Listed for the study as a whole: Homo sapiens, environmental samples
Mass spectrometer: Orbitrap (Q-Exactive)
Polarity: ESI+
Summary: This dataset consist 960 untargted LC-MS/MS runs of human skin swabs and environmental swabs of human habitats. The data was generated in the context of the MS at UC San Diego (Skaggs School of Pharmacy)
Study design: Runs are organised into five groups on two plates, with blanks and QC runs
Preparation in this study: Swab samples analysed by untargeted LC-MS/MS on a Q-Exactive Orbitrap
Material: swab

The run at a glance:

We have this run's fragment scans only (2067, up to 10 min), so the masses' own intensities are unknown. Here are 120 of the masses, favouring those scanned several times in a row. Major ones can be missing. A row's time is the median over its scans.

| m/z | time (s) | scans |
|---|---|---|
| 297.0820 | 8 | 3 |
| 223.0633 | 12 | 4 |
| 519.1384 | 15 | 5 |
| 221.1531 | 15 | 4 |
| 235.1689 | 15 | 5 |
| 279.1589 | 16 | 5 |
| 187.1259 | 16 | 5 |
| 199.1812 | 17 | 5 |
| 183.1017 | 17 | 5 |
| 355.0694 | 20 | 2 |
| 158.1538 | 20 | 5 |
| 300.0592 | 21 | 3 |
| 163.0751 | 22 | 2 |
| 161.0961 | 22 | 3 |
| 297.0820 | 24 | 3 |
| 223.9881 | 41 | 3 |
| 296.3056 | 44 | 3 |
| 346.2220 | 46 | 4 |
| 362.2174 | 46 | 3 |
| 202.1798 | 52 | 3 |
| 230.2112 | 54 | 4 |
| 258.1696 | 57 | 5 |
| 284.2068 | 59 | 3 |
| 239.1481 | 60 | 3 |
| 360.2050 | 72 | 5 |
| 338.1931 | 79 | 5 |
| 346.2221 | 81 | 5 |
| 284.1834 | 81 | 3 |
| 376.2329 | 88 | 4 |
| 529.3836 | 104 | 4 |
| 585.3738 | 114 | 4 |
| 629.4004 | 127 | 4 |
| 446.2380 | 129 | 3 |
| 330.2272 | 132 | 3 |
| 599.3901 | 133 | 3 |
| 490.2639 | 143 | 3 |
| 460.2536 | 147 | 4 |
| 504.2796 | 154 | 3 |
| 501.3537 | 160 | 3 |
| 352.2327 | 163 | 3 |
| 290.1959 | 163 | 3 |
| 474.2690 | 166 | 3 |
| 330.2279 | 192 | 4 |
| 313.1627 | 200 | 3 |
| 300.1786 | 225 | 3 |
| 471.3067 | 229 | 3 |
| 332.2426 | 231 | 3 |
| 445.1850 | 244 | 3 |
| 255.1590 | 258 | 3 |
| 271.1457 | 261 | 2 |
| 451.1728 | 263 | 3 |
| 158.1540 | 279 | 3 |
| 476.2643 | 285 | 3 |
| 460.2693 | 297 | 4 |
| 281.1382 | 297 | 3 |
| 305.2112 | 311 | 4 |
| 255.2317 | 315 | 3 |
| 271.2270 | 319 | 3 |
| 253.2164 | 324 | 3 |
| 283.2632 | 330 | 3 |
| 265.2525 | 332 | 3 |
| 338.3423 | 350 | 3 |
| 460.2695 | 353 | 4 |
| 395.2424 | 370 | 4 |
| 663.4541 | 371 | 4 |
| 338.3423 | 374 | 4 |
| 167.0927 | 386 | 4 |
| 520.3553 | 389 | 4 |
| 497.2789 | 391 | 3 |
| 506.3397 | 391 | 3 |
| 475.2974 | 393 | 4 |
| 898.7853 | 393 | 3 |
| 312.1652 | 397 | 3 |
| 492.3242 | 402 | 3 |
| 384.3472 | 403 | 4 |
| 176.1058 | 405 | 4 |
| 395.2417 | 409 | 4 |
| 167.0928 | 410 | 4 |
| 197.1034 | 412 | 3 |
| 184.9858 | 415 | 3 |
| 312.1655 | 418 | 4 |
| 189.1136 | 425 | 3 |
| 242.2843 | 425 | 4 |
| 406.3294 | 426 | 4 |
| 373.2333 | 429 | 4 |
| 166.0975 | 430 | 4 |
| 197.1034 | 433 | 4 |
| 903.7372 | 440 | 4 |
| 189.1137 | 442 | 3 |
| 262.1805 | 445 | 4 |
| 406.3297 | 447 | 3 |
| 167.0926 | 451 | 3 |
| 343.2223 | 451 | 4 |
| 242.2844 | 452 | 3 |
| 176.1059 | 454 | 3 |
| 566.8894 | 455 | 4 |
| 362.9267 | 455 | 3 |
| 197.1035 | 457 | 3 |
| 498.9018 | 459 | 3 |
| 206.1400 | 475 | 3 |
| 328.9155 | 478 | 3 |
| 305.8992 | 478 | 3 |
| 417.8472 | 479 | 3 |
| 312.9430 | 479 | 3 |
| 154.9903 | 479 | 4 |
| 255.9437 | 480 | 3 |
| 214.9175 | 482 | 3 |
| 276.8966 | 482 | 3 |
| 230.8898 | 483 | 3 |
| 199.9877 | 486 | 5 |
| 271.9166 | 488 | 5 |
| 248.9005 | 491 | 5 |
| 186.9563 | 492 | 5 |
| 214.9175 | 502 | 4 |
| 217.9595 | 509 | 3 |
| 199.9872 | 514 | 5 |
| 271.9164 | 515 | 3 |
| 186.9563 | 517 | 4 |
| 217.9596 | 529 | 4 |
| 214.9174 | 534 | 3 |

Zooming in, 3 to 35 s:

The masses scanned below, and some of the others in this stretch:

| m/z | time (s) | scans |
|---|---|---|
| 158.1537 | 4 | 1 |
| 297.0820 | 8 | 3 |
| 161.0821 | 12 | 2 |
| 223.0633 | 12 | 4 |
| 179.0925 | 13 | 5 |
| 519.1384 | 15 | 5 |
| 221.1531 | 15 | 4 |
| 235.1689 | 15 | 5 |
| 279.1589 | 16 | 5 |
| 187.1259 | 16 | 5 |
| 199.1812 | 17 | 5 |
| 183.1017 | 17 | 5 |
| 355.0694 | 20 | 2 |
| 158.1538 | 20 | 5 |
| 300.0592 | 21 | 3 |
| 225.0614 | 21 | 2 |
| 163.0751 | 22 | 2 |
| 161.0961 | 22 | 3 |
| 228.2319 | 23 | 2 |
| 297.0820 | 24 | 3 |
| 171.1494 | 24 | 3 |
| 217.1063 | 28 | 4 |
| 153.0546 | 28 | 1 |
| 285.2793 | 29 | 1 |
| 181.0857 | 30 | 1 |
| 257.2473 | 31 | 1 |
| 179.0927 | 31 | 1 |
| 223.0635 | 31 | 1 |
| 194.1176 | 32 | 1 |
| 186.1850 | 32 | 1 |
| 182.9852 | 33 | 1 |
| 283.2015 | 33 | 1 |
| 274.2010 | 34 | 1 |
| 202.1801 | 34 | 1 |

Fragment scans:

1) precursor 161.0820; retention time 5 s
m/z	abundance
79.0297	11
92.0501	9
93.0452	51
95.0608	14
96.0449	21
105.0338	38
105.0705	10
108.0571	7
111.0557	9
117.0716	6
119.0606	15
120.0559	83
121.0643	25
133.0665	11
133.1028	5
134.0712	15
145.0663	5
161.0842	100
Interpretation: Composition C8H9N4+; not identified further.
Peaks:
  79.0297 C4H3N2+ (C4H6N2 lost)
  92.0501 C6H6N+ (C2H3N3 lost)
  93.0452 C5H5N2+ (C3H4N2 lost)
  95.0608 C5H7N2+ (C3H2N2 lost)
  119.0606 C7H7N2+ (CH2N2 lost)
  120.0559 C6H6N3+ (C2H3N lost)
  121.0643 C6H7N3+•
  134.0712 C7H8N3+ (HCN lost)

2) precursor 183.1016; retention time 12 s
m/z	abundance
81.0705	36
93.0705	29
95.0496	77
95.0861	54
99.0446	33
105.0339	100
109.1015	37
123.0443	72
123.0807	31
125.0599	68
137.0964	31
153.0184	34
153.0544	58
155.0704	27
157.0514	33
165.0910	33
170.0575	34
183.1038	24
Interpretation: Ion C10H15O3+, likely [M+H]+ of C10H14O3; structure open.
Peaks:
  81.0705 C6H9+
  93.0705 C7H9+ (C3H6O3 lost)
  95.0496 C6H7O+ (C4H8O2 lost)
  95.0861 C7H11+ (C3H4O3 lost)
  99.0446 C5H7O2+ (C5H8O lost)
  105.0339 C7H5O+
  109.1015 C8H13+ (C2H2O3 lost)
  123.0443 C7H7O2+ (C3H8O lost)
  123.0807 C8H11O+ (C2H4O2 lost)
  125.0599 C7H9O2+ (C3H6O lost)
  137.0964 C9H13O+ (CH2O2 lost)
  153.0544 C8H9O3+ (C2H6 lost)
  155.0704 C8H11O3+ (C2H4 lost)
  165.0910 C10H13O2+ (H2O lost)
  183.1038 precursor

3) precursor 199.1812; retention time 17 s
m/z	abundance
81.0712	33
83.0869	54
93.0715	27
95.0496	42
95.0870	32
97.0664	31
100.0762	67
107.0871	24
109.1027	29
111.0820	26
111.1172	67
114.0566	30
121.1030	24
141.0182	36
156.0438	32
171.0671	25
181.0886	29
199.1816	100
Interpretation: Ion formula probably C11H23N2O+. Another ion of the same compound would help confirm this.

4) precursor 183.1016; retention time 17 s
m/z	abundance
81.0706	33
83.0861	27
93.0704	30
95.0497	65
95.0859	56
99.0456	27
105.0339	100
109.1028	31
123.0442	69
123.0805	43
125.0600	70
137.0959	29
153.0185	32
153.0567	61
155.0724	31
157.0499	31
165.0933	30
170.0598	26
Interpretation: Ion C10H15O3+, likely [M+H]+ of C10H14O3; structure open.
Peaks:
  81.0706 C6H9+
  83.0861 C6H11+
  93.0704 C7H9+ (C3H6O3 lost)
  95.0497 C6H7O+ (C4H8O2 lost)
  95.0859 C7H11+ (C3H4O3 lost)
  105.0339 C7H5O+
  123.0442 C7H7O2+ (C3H8O lost)
  123.0805 C8H11O+ (C2H4O2 lost)
  125.0600 C7H9O2+ (C3H6O lost)
  137.0959 C9H13O+ (CH2O2 lost)

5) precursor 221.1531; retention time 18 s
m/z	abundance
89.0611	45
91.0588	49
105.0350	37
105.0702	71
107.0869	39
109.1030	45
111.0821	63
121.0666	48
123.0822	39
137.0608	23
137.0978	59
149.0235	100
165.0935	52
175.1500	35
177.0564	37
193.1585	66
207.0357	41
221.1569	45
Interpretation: Ion formula probably C14H21O2+. Some main peaks are unassigned, so the spectrum may be mixed.

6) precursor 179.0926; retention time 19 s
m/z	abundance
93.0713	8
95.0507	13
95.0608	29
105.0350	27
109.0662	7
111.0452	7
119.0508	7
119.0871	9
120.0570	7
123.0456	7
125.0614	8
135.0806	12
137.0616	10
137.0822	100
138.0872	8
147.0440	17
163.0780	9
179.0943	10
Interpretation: Ion formula probably C8H11N4O+. This scan alone may not settle the call.
Peaks:
  95.0608 C5H7N2+ (C3H4N2O lost)
  137.0822 C6H9N4+ (C2H2O lost)
  147.0440 C7H5N3O+•
  179.0943 precursor

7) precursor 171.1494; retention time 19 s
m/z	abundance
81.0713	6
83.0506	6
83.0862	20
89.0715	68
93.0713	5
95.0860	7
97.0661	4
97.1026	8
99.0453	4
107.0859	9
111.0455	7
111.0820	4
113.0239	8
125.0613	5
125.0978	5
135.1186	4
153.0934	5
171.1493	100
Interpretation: Ion C9H19N2O+, likely [M+H]+ of C9H18N2O; structure open.
Peaks:
  83.0862 C6H11+ (C3H8N2O lost)
  89.0715 C3H9N2O+ (C6H10 lost)
  95.0860 C7H11+ (C2H8N2O lost)
  107.0859 C8H11+
  171.1493 precursor
Ranked candidates for C9H18N2O [M+H]+:
  0.24 3-Cyclohexyl-1,1-dimethylurea, CN(C)C(=O)NC1CCCCC1
  0.05 1-Cyclohexyl-3-ethylurea, CCNC(=O)NC1CCCCC1
  0.71 none of these

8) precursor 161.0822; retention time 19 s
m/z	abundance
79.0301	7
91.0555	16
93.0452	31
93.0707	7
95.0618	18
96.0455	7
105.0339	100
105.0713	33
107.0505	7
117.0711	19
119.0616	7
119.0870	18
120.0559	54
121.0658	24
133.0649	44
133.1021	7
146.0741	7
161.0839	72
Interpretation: Ion formula probably C8H9N4+.

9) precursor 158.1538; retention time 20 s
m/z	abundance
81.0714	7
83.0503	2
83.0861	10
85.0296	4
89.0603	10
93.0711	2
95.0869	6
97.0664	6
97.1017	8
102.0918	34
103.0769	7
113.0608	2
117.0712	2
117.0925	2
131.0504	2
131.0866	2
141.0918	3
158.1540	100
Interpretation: Ion C9H20NO+, likely [M+H]+ of C9H19NO; structure open.
Peaks:
  83.0503 C5H7O+
  83.0861 C6H11+ (C3H9NO lost)
  97.1017 C7H13+ (C2H7NO lost)
  102.0918 C5H12NO+ (C4H8 lost)
  158.1540 precursor

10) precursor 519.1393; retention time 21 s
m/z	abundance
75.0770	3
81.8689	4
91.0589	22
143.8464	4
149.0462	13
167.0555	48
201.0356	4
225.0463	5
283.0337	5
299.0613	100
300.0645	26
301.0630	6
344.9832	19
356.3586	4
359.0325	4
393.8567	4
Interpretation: Likely siloxane background ion.

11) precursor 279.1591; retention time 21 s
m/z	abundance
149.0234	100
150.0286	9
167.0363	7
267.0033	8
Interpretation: Tentatively Dibutyl phthalate, CCCCOC(=O)c1ccccc1C(=O)OCCCC or a related isomer (C16H22O4, [M+H]+). Likely class: Benzene and substituted derivatives. This scan alone may not settle the call.
Peaks:
  149.0234 C8H5O3+

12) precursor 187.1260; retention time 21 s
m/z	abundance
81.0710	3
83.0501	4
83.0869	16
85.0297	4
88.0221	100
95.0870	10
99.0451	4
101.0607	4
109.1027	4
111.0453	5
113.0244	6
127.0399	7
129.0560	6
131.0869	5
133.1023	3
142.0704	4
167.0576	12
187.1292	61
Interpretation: Unassigned.

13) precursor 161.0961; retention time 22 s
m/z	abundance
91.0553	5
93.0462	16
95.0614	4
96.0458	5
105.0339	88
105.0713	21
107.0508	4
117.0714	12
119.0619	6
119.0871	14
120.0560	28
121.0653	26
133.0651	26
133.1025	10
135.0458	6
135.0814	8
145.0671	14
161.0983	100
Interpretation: Mass differences fit CO to 133.1025, C2H4 to 133.0651, C4H8 to 105.0339. Small ions: 135.0814 C9H11O+, 133.1025 C10H13+, 121.0653 C8H9O+, 120.0560 C6H6N3+, 91.0553 C7H7+.

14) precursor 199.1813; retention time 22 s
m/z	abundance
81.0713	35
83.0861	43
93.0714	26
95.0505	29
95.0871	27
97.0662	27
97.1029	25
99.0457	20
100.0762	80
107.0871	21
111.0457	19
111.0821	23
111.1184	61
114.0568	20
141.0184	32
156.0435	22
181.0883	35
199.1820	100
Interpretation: Ion formula probably C11H23N2O+. Another ion of the same compound would help confirm this. Some main peaks are unassigned, so the spectrum may be mixed.

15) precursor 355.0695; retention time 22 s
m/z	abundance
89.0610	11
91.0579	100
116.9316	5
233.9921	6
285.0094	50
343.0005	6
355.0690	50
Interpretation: Likely siloxane background ion. This scan alone may not settle the call.

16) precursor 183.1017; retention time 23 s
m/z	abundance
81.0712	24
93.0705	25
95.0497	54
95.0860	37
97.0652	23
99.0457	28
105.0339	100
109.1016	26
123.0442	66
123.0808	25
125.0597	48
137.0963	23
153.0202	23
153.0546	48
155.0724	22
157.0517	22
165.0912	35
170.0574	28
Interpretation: Ion C10H15O3+, likely [M+H]+ of C10H14O3; structure open.
Peaks:
  93.0705 C7H9+ (C3H6O3 lost)
  95.0497 C6H7O+ (C4H8O2 lost)
  95.0860 C7H11+ (C3H4O3 lost)
  97.0652 C6H9O+ (C4H6O2 lost)
  105.0339 C7H5O+
  109.1016 C8H13+ (C2H2O3 lost)
  123.0442 C7H7O2+ (C3H8O lost)
  123.0808 C8H11O+ (C2H4O2 lost)
  125.0597 C7H9O2+ (C3H6O lost)
  137.0963 C9H13O+ (CH2O2 lost)
  153.0546 C8H9O3+ (C2H6 lost)
  165.0912 C10H13O2+ (H2O lost)

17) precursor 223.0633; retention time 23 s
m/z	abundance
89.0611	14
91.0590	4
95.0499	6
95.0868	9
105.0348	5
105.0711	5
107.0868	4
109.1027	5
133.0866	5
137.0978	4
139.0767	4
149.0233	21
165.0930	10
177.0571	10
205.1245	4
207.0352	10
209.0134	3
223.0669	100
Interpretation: Likely inorganic or metal-containing ion. This scan alone may not settle the call.

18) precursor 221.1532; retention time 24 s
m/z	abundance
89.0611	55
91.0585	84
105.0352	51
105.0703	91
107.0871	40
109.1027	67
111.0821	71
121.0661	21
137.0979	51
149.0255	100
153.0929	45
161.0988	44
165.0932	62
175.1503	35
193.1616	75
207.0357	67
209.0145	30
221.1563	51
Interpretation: Possibly a dimer of the ion at 111.0821. Small ions: 121.0661 C8H9O+, 105.0703 C8H9+.

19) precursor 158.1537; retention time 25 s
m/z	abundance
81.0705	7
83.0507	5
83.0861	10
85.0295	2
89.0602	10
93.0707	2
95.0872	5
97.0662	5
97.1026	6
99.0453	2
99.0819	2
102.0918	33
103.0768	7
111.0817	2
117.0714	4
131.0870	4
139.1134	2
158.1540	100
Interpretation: Ion C9H20NO+, likely [M+H]+ of C9H19NO; structure open.
Peaks:
  81.0705 C6H9+
  83.0861 C6H11+ (C3H9NO lost)
  102.0918 C5H12NO+ (C4H8 lost)
  158.1540 precursor

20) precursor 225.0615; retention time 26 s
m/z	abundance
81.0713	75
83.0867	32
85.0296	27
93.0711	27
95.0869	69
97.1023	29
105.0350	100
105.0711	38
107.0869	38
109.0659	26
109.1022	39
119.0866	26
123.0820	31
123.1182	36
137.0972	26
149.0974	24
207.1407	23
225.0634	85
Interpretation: No confident match or formula.

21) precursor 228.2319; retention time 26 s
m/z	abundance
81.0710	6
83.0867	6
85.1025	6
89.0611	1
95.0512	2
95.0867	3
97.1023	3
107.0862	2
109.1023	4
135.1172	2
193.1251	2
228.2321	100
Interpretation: Ion formula probably C14H30NO+.
Peaks:
  81.0710 C6H9+
  83.0867 C6H11+
  95.0867 C7H11+
  97.1023 C7H13+
  107.0862 C8H11+
  109.1023 C8H13+
  228.2321 precursor

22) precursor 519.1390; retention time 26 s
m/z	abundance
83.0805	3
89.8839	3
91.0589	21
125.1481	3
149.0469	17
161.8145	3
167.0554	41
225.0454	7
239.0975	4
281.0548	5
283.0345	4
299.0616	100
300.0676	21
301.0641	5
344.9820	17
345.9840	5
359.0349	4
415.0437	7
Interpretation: Likely siloxane background ion.

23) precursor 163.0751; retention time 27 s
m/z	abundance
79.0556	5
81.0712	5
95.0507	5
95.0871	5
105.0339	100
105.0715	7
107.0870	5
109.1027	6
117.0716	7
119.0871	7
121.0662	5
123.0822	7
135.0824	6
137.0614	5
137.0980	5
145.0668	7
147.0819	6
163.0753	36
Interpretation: Composition C10H11O2+; not identified further. This scan alone may not settle the call.
Peaks:
  105.0339 C7H5O+ (C3H6O lost)
  163.0753 precursor
Ranked candidates for C10H10O2 [M+H]+:
  0.24 Benzoylacetone, CC(=O)CC(=O)c1ccccc1
  0.06 Allyl benzoate, C=CCOC(=O)c1ccccc1
  0.70 none of these

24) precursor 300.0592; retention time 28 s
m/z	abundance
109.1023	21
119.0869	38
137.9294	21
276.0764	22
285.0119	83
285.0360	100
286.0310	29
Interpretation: Likely siloxane background ion.

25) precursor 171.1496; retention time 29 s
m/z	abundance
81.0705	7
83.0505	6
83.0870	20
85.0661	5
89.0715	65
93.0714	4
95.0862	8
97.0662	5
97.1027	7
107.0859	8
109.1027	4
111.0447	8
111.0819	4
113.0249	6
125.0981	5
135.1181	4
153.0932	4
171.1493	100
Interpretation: Ion C9H19N2O+, likely [M+H]+ of C9H18N2O; structure open.
Peaks:
  81.0705 C6H9+ (C3H10N2O lost)
  89.0715 C3H9N2O+ (C6H10 lost)
  95.0862 C7H11+ (C2H8N2O lost)
  107.0859 C8H11+
  171.1493 precursor
Ranked candidates for C9H18N2O [M+H]+:
  0.24 3-Cyclohexyl-1,1-dimethylurea, CN(C)C(=O)NC1CCCCC1
  0.05 1-Cyclohexyl-3-ethylurea, CCNC(=O)NC1CCCCC1
  0.71 none of these

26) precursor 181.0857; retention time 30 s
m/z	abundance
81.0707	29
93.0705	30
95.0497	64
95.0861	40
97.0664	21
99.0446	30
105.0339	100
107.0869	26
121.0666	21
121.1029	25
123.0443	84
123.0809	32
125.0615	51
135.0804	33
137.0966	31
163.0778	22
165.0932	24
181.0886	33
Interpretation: Composition C10H13O3+; not identified further.
Peaks:
  81.0707 C6H9+
  93.0705 C7H9+ (C3H4O3 lost)
  95.0497 C6H7O+ (C4H6O2 lost)
  95.0861 C7H11+ (C3H2O3 lost)
  99.0446 C5H7O2+ (C5H6O lost)
  105.0339 C7H5O+ (C3H8O2 lost)
  123.0443 C7H7O2+ (C3H6O lost)
  123.0809 C8H11O+ (C2H2O2 lost)
  135.0804 C9H11O+ (CH2O2 lost)
  137.0966 C9H13O+ (CO2 lost)
  181.0886 precursor
Ranked candidates for C10H12O3 [M+H]+:
  0.14 CCC1OC1c1ccc(=O)oc1C
  0.04 Nigrosirpexin F, CC(=O)CCCC1=CC(=O)C(O)=C1
  0.04 2-hydroxypropyl benzoate, CC(O)COC(=O)c1ccccc1
  0.78 none of these

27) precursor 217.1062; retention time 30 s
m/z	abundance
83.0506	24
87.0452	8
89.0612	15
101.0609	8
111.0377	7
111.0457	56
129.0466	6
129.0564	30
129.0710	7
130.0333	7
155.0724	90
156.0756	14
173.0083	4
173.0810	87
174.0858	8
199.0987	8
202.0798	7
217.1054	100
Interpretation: Small ions: 129.0710 C10H9+, 87.0452 C4H7O2+.

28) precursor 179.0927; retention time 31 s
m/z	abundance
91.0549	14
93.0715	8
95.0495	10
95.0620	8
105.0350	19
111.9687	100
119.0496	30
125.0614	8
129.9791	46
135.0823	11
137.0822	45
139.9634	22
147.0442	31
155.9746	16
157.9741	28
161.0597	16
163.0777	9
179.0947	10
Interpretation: Ion formula probably C8H11N4O+. This scan alone may not settle the call. Some main peaks are unassigned, so the spectrum may be mixed.

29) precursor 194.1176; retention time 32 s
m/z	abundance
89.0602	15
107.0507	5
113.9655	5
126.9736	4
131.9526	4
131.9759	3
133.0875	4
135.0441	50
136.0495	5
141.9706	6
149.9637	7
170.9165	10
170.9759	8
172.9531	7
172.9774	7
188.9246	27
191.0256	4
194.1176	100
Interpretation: Composition C11H16NO2+; not identified further.

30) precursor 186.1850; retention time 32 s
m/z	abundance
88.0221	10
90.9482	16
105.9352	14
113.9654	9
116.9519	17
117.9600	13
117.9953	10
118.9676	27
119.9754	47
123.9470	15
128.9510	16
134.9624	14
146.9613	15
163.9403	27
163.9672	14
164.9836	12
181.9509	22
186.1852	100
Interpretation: Likely inorganic or metal-containing ion.

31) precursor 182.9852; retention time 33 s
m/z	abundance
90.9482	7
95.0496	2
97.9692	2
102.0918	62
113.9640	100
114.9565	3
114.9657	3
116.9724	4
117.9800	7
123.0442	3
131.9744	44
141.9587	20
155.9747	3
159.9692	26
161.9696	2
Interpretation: Likely iron adduct ion: FeC5H7N2O2+.

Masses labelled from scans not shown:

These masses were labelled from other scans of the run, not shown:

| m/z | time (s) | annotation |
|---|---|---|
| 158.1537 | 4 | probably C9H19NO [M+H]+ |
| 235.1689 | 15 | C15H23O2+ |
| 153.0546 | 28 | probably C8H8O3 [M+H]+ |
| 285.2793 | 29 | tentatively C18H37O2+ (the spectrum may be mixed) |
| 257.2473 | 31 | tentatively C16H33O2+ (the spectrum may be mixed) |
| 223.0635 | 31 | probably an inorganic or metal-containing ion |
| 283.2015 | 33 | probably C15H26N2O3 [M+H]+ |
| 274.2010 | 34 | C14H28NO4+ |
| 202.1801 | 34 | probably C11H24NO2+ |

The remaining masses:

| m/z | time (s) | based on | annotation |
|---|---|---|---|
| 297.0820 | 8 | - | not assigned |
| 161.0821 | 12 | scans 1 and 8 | C8H9N4+ |
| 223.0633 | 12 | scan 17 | probably an inorganic or metal-containing ion |
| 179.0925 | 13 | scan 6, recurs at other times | tentatively C8H11N4O+ (perhaps background, or a peak's tail) |
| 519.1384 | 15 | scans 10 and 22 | probably a siloxane background ion |
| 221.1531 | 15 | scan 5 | tentatively C14H21O2+ (the spectrum may be mixed) |
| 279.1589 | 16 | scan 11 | tentatively Dibutyl phthalate or an isomer, C16H22O4 [M+H]+, usually a lab contaminant |
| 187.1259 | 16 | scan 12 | not assigned |
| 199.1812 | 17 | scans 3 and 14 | tentatively C11H23N2O+ |
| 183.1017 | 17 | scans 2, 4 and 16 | probably C10H14O3 [M+H]+ |
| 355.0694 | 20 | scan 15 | probably a siloxane background ion |
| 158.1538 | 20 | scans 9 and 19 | probably C9H19NO [M+H]+ |
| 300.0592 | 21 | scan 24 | probably a siloxane background ion |
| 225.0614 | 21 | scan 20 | not assigned |
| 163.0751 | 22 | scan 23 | probably C10H11O2+ |
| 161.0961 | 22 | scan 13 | not assigned |
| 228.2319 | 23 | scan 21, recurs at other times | tentatively C14H30NO+ (perhaps background, or a peak's tail) |
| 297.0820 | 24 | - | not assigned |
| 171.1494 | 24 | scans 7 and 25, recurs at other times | probably C9H18N2O [M+H]+ (perhaps background, or a peak's tail) |
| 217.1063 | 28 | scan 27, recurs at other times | not assigned (perhaps background, or a peak's tail) |
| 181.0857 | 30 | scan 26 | C10H13O3+ |
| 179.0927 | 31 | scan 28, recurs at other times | tentatively C8H11N4O+ (the spectrum may be mixed) (perhaps background, or a peak's tail) |
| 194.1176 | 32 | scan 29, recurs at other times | probably C11H16NO2+ (perhaps background, or a peak's tail) |
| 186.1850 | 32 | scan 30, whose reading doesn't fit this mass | not assigned |
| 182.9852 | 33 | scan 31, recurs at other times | probably an iron adduct ion (perhaps background, or a peak's tail) |